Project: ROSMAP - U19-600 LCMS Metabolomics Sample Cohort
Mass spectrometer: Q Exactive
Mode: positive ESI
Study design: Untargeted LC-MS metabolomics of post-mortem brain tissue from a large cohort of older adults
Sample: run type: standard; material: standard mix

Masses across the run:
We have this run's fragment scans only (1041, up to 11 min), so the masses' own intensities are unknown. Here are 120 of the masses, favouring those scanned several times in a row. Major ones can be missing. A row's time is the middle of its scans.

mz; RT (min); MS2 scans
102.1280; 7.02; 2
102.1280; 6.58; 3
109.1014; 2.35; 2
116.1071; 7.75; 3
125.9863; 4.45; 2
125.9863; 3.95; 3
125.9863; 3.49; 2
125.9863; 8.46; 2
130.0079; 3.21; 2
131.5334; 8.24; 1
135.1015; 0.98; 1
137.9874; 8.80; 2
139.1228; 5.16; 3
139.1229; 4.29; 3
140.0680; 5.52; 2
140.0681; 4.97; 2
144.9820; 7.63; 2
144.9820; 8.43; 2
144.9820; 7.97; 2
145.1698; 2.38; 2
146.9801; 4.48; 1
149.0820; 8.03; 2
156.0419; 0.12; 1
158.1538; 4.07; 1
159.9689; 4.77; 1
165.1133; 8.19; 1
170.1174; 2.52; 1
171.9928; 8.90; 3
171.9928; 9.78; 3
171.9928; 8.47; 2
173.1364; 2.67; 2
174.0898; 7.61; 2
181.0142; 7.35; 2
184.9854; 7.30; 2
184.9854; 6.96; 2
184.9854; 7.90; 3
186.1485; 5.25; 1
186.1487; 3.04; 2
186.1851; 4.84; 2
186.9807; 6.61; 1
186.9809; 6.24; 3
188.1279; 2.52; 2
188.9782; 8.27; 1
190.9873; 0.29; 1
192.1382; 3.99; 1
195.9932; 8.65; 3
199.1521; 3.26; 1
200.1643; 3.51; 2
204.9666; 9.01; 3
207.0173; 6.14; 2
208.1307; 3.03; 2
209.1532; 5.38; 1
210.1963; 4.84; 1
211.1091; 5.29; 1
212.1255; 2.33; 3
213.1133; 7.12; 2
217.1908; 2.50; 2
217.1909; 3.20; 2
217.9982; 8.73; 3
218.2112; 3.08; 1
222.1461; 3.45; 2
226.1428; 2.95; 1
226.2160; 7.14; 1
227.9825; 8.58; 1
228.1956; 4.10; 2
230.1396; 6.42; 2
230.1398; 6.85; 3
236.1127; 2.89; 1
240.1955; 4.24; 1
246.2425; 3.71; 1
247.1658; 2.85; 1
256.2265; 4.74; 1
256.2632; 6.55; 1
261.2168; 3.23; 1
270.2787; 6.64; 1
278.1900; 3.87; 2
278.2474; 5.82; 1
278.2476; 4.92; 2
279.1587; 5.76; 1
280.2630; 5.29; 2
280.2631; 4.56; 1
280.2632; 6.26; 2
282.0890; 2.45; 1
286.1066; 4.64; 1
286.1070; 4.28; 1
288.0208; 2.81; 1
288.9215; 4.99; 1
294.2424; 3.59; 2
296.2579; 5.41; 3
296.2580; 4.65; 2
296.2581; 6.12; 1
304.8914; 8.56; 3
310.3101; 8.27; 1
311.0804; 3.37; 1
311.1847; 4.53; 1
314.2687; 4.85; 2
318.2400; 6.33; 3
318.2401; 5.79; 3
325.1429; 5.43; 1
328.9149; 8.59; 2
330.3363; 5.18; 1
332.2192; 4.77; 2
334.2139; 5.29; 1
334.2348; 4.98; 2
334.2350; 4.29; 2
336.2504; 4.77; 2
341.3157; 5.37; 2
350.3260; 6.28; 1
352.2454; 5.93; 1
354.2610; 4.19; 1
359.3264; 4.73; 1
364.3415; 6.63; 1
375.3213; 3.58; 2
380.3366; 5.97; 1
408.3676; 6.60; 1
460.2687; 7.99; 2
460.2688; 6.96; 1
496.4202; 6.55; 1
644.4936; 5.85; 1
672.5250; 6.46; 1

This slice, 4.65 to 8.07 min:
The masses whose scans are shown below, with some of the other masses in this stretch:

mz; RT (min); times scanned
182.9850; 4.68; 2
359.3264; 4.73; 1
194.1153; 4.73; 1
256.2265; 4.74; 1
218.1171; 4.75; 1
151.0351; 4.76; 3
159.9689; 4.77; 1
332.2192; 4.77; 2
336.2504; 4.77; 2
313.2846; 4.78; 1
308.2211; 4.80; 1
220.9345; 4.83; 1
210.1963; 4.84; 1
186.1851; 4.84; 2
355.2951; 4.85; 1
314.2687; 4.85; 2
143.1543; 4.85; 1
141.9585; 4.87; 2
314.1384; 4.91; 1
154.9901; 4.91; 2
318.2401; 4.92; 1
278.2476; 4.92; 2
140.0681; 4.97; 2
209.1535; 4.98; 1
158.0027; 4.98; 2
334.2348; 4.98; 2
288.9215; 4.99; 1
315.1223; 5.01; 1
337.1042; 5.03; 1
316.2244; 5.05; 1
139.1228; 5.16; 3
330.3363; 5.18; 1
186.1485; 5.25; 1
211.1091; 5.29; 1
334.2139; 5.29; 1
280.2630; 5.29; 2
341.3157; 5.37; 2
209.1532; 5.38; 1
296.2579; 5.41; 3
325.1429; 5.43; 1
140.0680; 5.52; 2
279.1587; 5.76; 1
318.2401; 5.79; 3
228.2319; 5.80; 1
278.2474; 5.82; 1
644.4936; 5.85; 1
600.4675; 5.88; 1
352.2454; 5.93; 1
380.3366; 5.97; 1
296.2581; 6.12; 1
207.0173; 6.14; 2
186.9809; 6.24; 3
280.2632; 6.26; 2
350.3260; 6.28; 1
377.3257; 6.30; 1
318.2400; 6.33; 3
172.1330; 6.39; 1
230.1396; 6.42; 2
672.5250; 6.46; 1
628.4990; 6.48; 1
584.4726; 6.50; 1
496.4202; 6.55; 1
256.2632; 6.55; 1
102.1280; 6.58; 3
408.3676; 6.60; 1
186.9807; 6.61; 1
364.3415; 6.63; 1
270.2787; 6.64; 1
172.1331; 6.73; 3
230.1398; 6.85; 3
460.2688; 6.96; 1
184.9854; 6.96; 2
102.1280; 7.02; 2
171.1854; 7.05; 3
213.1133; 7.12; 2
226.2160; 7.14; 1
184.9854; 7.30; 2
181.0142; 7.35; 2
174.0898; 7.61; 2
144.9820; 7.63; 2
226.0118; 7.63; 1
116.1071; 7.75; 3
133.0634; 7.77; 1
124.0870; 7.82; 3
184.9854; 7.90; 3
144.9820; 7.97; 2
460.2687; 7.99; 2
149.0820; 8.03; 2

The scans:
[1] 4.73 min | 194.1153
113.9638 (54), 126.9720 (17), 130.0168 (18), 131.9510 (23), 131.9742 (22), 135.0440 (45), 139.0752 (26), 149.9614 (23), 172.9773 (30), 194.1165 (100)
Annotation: Reads as inorganic or metal-containing ion. A better scan would help confirm this.

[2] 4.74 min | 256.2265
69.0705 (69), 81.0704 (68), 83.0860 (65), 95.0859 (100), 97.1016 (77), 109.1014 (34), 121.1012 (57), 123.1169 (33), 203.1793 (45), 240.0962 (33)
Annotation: Ion C15H30NO2+, likely [M+NH4]+ of C15H26O2; structure open.
Peaks: 203.1793 C15H23+ (loss of 2 H2O + NH3); 123.1169 C9H15+; 121.1012 C9H13+; 109.1014 C8H13+; 97.1016 C7H13+; 95.0859 C7H11+; 83.0860 C6H11+; 81.0704 C6H9+; 69.0705 C5H9+

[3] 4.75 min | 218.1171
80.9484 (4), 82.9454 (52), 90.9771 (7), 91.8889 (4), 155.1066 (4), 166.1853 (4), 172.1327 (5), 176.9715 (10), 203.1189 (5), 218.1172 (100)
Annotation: No formula scored well. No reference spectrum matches.

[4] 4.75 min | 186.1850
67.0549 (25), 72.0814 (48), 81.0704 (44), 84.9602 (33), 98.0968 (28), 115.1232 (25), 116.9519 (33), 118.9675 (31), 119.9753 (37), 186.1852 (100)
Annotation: Ion formula C11H24NO+; adduct and structure open.

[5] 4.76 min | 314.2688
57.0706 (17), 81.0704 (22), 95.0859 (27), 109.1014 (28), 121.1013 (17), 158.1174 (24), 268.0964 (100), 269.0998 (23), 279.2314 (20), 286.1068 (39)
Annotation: Ion formula C18H36NO3+; adduct and structure open. Likely class: Fatty Acyls.
Peaks: 279.2314 C18H31O2+ (loss of H2O + NH3); 158.1174 C8H16NO2+; 121.1013 C9H13+; 109.1014 C8H13+; 95.0859 C7H11+; 81.0704 C6H9+; 57.0706 C4H9+

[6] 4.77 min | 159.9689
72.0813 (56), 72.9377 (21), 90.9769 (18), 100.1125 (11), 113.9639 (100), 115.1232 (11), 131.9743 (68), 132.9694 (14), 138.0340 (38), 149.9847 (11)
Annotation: Reads as inorganic or metal-containing ion.

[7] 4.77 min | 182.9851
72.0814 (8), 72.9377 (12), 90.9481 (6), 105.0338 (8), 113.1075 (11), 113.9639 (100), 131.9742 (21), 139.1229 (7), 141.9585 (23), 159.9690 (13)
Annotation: Reads as inorganic or metal-containing ion.

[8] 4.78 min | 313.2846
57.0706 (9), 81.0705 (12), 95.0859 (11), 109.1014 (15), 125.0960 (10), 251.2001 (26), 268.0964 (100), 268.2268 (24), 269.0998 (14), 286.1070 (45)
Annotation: Tentative composition C18H37N2O2+. Another ion of the same compound would help confirm this. Much of the strong signal is not assigned to this ion.

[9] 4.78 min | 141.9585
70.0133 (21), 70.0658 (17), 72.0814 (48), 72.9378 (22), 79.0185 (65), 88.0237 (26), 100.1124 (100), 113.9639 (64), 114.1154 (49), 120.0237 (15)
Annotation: Probably not a sample metabolite as such: iron adduct ion, FeC3H4NO2+. A better scan would help confirm this.

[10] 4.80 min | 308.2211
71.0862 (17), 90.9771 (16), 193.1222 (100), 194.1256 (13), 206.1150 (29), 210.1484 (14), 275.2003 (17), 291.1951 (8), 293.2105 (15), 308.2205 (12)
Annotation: Ranked ion formulas (unconfirmed): C18H30NO3+, score 0.70. Assuming C18H30NO3+: fragment formulas: 291.1951 C18H27O3+, 210.1484 C12H20NO2+, 193.1222 C12H17O2+, 71.0862 C5H11+. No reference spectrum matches.

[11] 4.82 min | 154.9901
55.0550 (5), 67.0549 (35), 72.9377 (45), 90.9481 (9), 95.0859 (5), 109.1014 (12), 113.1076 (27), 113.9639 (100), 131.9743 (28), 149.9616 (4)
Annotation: Probably not a sample metabolite as such: iron adduct ion, FeC4H7N2O+.

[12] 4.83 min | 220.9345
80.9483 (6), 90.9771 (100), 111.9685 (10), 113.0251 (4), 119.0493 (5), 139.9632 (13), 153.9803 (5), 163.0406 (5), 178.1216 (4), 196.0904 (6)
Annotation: Reads as inorganic or metal-containing ion.

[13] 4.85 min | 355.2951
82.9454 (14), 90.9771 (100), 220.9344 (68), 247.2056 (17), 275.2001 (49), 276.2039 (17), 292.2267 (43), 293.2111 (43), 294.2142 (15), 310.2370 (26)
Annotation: Mass differences fit C2H7N to 310.2370. No formula scored well. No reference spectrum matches.

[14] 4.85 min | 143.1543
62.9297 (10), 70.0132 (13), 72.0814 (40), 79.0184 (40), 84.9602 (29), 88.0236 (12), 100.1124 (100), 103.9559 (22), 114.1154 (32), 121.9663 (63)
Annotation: Ion C8H19N2+, likely [M+H]+ of C8H18N2; structure open. Much of the strong signal is not assigned to this ion.

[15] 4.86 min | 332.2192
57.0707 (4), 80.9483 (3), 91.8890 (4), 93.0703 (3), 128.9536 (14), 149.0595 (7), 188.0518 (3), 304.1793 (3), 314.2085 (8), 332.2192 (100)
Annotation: Tentative composition C18H31NNaO3+. A better scan would help confirm this.

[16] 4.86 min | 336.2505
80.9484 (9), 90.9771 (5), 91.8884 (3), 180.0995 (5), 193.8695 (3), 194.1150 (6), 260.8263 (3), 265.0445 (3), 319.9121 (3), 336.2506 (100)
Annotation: Tentative composition C18H35NNaO3+. A better scan would help confirm this.

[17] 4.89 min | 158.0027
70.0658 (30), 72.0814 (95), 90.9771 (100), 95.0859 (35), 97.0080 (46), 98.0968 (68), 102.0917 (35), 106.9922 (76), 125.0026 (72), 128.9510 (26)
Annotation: No formula scored well. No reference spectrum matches.

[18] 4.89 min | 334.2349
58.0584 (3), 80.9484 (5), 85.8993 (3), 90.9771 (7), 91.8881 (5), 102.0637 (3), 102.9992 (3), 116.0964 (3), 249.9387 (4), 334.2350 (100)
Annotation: Ion formula C18H33NNaO3+; adduct and structure open. Another ion of the same compound would help confirm this.

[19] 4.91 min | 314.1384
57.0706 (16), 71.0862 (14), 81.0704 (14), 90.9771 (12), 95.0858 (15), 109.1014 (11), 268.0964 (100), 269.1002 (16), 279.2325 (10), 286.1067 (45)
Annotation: [M+H]+ of C18H19NO4, probably Coumarin 314, CCOC(=O)c1cc2cc3c4c(c2oc1=O)CCCN4CCC3.
Structure candidates for C18H19NO4 [M+H]+, most likely first: 0.78 Coumarin 314, CCOC(=O)c1cc2cc3c4c(c2oc1=O)CCCN4CCC3; 0.04 CCOC(=O)c1cccc(N2C(=O)C3C4CCC(C4)C3C2=O)c1; 0.18 none of these
Peaks: 286.1067 C16H16NO4+ (loss of C2H4); 268.0964 C16H14NO3+ (loss of C2H6O); 109.1014 C8H13+; 95.0858 C7H11+; 81.0704 C6H9+; 71.0862 C5H11+; 57.0706 C4H9+

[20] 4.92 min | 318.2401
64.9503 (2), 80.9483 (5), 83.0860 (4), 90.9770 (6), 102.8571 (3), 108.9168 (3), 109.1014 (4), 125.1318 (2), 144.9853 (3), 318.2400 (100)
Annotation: Tentative composition C18H33NNaO2+. Another ion of the same compound would help confirm this.

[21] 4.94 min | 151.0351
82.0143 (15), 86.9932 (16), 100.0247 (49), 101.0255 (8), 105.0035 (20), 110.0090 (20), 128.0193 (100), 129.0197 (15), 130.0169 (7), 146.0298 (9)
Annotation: Probably not a sample metabolite as such: magnesium adduct ion, MgC5H7N2O2+.

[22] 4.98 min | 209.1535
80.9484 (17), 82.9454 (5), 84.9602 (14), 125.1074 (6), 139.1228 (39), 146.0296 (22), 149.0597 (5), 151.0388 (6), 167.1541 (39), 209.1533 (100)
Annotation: Ion formula C13H21O2+; adduct and structure open. A better scan would help confirm this. Much of the strong signal is not assigned to this ion.

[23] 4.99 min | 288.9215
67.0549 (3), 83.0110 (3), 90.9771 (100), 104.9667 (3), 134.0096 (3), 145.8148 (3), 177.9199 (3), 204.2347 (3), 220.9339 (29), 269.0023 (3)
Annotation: Reads as inorganic or metal-containing ion.

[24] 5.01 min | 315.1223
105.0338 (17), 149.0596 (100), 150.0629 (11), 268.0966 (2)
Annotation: [M+H]+ of C18H18O5, probably Diethylene glycol dibenzoate, O=C(OCCOCCOC(=O)c1ccccc1)c1ccccc1.
Structure candidates for C18H18O5 [M+H]+, most likely first: 0.84 Diethylene glycol dibenzoate, O=C(OCCOCCOC(=O)c1ccccc1)c1ccccc1; 0.16 none of these
Peaks: 149.0596 C9H9O2+; 105.0338 C7H5O+ benzoyl

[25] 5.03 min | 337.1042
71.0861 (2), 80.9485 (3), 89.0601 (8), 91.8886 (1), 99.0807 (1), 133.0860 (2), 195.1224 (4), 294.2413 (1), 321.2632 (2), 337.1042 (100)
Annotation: Appears at about the same time as scan 24, and the two masses fit one molecule, C18H18O5, as [M+H]+ there and [M+Na]+ here. The ion is then C18H18NaO5+.

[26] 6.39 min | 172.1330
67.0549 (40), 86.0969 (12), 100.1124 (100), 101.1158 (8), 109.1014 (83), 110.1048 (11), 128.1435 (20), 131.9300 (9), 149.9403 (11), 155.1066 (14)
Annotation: Ion formula C9H18NO2+; adduct and structure open.
Peaks: 155.1066 C9H15O2+ (loss of NH3); 109.1014 C8H13+ (loss of CH5NO2); 67.0549 C5H7+

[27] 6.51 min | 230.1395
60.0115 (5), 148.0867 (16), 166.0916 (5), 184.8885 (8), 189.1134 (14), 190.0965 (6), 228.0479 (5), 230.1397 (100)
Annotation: Ion formula C12H16N5+; adduct and structure open.
Peaks: 230.1397 C12H16N5+ (precursor); 189.1134 C10H13N4+ (loss of C2H3N); 148.0867 C8H10N3+ (loss of C4H6N2)

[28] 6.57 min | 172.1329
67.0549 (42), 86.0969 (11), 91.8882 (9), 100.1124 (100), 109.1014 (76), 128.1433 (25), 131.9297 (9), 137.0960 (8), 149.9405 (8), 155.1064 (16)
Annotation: Ion formula C9H18NO2+; adduct and structure open.
Peaks: 155.1064 C9H15O2+ (loss of NH3); 137.0960 C9H13O+ (loss of H2O + NH3); 109.1014 C8H13+ (loss of CH5NO2); 67.0549 C5H7+

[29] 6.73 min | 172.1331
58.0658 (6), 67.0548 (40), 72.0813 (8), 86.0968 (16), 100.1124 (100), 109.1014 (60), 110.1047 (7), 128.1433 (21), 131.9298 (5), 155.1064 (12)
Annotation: Ion formula C9H18NO2+; adduct and structure open.
Peaks: 155.1064 C9H15O2+ (loss of NH3); 109.1014 C8H13+ (loss of CH5NO2); 67.0548 C5H7+

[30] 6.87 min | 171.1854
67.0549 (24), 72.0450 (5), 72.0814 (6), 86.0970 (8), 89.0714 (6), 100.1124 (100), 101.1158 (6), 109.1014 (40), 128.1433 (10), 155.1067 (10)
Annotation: Ion C10H23N2+, likely [M+H]+ of C10H22N2; structure open.
Peaks: 128.1433 C8H18N+ (loss of C2H5N); 100.1124 C6H14N+ (loss of C4H9N); 86.0970 C5H12N+ (loss of C5H11N); 72.0814 C4H10N+ (loss of C6H13N); 67.0549 C5H7+

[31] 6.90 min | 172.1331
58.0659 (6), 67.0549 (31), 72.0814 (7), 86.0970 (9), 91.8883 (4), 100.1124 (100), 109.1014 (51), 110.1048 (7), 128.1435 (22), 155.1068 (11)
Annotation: Ion formula C9H18NO2+; adduct and structure open.
Peaks: 155.1068 C9H15O2+ (loss of NH3); 109.1014 C8H13+ (loss of CH5NO2); 67.0549 C5H7+

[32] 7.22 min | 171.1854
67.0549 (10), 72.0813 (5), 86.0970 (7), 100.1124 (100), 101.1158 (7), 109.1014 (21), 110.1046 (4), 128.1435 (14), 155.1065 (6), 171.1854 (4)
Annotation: Ion C10H23N2+, likely [M+H]+ of C10H22N2; structure open.
Peaks: 171.1854 C10H23N2+ (precursor); 128.1435 C8H18N+ (loss of C2H5N); 100.1124 C6H14N+ (loss of C4H9N); 86.0970 C5H12N+ (loss of C5H11N); 72.0813 C4H10N+ (loss of C6H13N); 67.0549 C5H7+

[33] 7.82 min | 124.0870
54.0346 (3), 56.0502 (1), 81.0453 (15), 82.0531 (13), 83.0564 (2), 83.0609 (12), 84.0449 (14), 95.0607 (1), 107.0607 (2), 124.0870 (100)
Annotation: Ion formula C6H10N3+; adduct and structure open.
Peaks: 124.0870 C6H10N3+ (precursor); 107.0607 C6H7N2+ (loss of NH3); 95.0607 C5H7N2+ (loss of CH3N); 83.0609 C4H7N2+ (loss of C2H3N); 81.0453 C4H5N2+ (loss of C2H5N); 56.0502 C3H6N+ (loss of C3H4N2); 54.0346 C3H4N+ (loss of C3H6N2)

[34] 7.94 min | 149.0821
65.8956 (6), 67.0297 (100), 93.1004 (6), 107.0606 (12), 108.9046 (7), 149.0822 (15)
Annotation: Ion C7H9N4+, likely [M+H]+ of C7H8N4; structure open.
Structure candidates for C7H8N4 [M+H]+, most likely first: 0.08 5H-imidazo[1,5-a][1,4]diazepin-3-amine, Nc1ncc2n1CC=CN=C2; 0.04 (4,6-Dimethylpyrimidin-2-yl)cyanamide, Cc1cc(C)nc(NC#N)n1; 0.88 none of these
Peaks: 149.0822 C7H9N4+ (precursor); 107.0606 C6H7N2+ (loss of CH2N2); 67.0297 C3H3N2+ (loss of C4H6N2)

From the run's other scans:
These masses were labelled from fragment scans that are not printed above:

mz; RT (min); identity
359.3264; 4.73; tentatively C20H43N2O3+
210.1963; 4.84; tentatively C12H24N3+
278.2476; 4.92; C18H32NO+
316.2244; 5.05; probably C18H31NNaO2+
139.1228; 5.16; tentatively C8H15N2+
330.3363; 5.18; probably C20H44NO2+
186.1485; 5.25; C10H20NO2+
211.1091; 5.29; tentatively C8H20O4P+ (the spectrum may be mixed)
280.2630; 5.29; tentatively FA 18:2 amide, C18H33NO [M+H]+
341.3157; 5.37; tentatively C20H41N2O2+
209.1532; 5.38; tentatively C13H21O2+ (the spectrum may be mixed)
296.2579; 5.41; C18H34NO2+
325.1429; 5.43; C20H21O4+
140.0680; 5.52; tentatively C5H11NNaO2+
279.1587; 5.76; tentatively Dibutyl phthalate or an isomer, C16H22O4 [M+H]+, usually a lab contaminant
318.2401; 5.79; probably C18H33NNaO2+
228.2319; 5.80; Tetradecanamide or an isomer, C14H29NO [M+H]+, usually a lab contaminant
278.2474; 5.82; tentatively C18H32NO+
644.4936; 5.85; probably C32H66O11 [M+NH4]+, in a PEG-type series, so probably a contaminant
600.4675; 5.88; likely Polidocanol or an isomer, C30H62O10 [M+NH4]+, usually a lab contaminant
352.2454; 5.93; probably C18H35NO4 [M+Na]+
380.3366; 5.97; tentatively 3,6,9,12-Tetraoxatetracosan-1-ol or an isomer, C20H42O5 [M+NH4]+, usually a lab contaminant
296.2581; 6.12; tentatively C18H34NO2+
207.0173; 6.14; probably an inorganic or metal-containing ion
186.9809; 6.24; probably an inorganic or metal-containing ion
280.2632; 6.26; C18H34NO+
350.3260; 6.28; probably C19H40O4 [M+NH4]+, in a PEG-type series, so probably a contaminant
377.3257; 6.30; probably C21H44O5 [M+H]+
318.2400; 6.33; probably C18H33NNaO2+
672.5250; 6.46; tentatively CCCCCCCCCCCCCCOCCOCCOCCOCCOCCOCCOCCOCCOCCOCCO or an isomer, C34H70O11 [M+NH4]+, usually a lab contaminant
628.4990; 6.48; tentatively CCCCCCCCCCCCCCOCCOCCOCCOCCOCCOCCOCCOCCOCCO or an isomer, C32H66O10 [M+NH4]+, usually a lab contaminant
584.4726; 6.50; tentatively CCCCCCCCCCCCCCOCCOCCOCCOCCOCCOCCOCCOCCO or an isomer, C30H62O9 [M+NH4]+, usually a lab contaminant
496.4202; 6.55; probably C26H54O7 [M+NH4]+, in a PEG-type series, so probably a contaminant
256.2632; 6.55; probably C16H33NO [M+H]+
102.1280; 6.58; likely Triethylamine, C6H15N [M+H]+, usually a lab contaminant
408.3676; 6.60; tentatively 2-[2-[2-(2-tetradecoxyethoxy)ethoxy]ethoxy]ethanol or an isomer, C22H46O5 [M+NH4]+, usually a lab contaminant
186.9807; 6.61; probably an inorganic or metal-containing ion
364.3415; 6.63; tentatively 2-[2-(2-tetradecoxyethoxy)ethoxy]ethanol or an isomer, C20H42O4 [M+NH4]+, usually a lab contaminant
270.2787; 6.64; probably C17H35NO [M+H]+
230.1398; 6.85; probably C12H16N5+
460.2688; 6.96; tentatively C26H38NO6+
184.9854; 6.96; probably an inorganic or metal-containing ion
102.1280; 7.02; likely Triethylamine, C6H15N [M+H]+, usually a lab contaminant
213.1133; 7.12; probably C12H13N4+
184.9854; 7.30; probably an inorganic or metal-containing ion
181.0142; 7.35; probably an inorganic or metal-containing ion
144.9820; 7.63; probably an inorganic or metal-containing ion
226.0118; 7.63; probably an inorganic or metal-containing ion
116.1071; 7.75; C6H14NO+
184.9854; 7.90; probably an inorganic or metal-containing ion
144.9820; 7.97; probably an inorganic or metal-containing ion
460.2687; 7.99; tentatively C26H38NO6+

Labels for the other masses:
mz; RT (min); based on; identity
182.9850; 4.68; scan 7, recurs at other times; probably an inorganic or metal-containing ion (perhaps background, or a peak's tail)
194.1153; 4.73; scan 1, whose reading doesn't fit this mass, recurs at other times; no label (perhaps background, or a peak's tail)
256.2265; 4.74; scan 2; probably C15H26O2 [M+NH4]+
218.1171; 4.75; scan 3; no label
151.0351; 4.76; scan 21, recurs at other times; probably a magnesium adduct ion (perhaps background, or a peak's tail)
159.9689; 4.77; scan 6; probably an inorganic or metal-containing ion
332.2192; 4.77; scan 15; tentatively C18H31NNaO3+
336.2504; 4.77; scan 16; tentatively C18H35NNaO3+
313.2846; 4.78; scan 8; tentatively C18H37N2O2+ (the spectrum may be mixed)
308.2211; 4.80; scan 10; no label
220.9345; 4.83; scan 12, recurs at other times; probably an inorganic or metal-containing ion (perhaps background, or a peak's tail)
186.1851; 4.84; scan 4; probably C11H24NO+
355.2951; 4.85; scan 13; no label
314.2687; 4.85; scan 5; C18H36NO3+
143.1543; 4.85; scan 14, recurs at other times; probably C8H18N2 [M+H]+ (the spectrum may be mixed) (perhaps background, or a peak's tail)
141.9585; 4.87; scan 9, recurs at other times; probably an iron adduct ion (perhaps background, or a peak's tail)
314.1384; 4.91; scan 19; likely Coumarin 314, C18H19NO4 [M+H]+, usually a lab contaminant
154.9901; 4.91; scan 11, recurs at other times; probably an iron adduct ion (perhaps background, or a peak's tail)
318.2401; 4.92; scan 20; tentatively C18H33NNaO2+
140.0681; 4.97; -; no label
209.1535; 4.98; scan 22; probably C13H21O2+ (the spectrum may be mixed)
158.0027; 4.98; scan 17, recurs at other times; no label (perhaps background, or a peak's tail)
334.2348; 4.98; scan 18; probably C18H33NNaO3+
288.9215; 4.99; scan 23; probably an inorganic or metal-containing ion
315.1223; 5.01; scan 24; likely Diethylene glycol dibenzoate, C18H18O5 [M+H]+, usually a lab contaminant
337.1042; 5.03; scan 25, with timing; probably [M+Na]+ of the molecule that gives 315.1223 (likely Diethylene glycol dibenzoate), usually a lab contaminant
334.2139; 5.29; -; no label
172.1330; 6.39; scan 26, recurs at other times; C9H18NO2+ (perhaps background, or a peak's tail)
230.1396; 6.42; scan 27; C12H16N5+
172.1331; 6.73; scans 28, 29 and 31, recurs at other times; C9H18NO2+ (perhaps background, or a peak's tail)
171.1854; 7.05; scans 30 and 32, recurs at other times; probably C10H22N2 [M+H]+ (perhaps background, or a peak's tail)
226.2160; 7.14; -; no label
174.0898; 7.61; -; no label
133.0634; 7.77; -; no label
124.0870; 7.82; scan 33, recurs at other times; C6H10N3+ (perhaps background, or a peak's tail)
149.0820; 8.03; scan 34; probably C7H8N4 [M+H]+

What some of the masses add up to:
- At 5.01 min, 2 masses probably come from one molecule, likely Diethylene glycol dibenzoate (C18H18O5), usually a lab contaminant: 315.1223 [M+H]+ and 337.1042 [M+Na]+.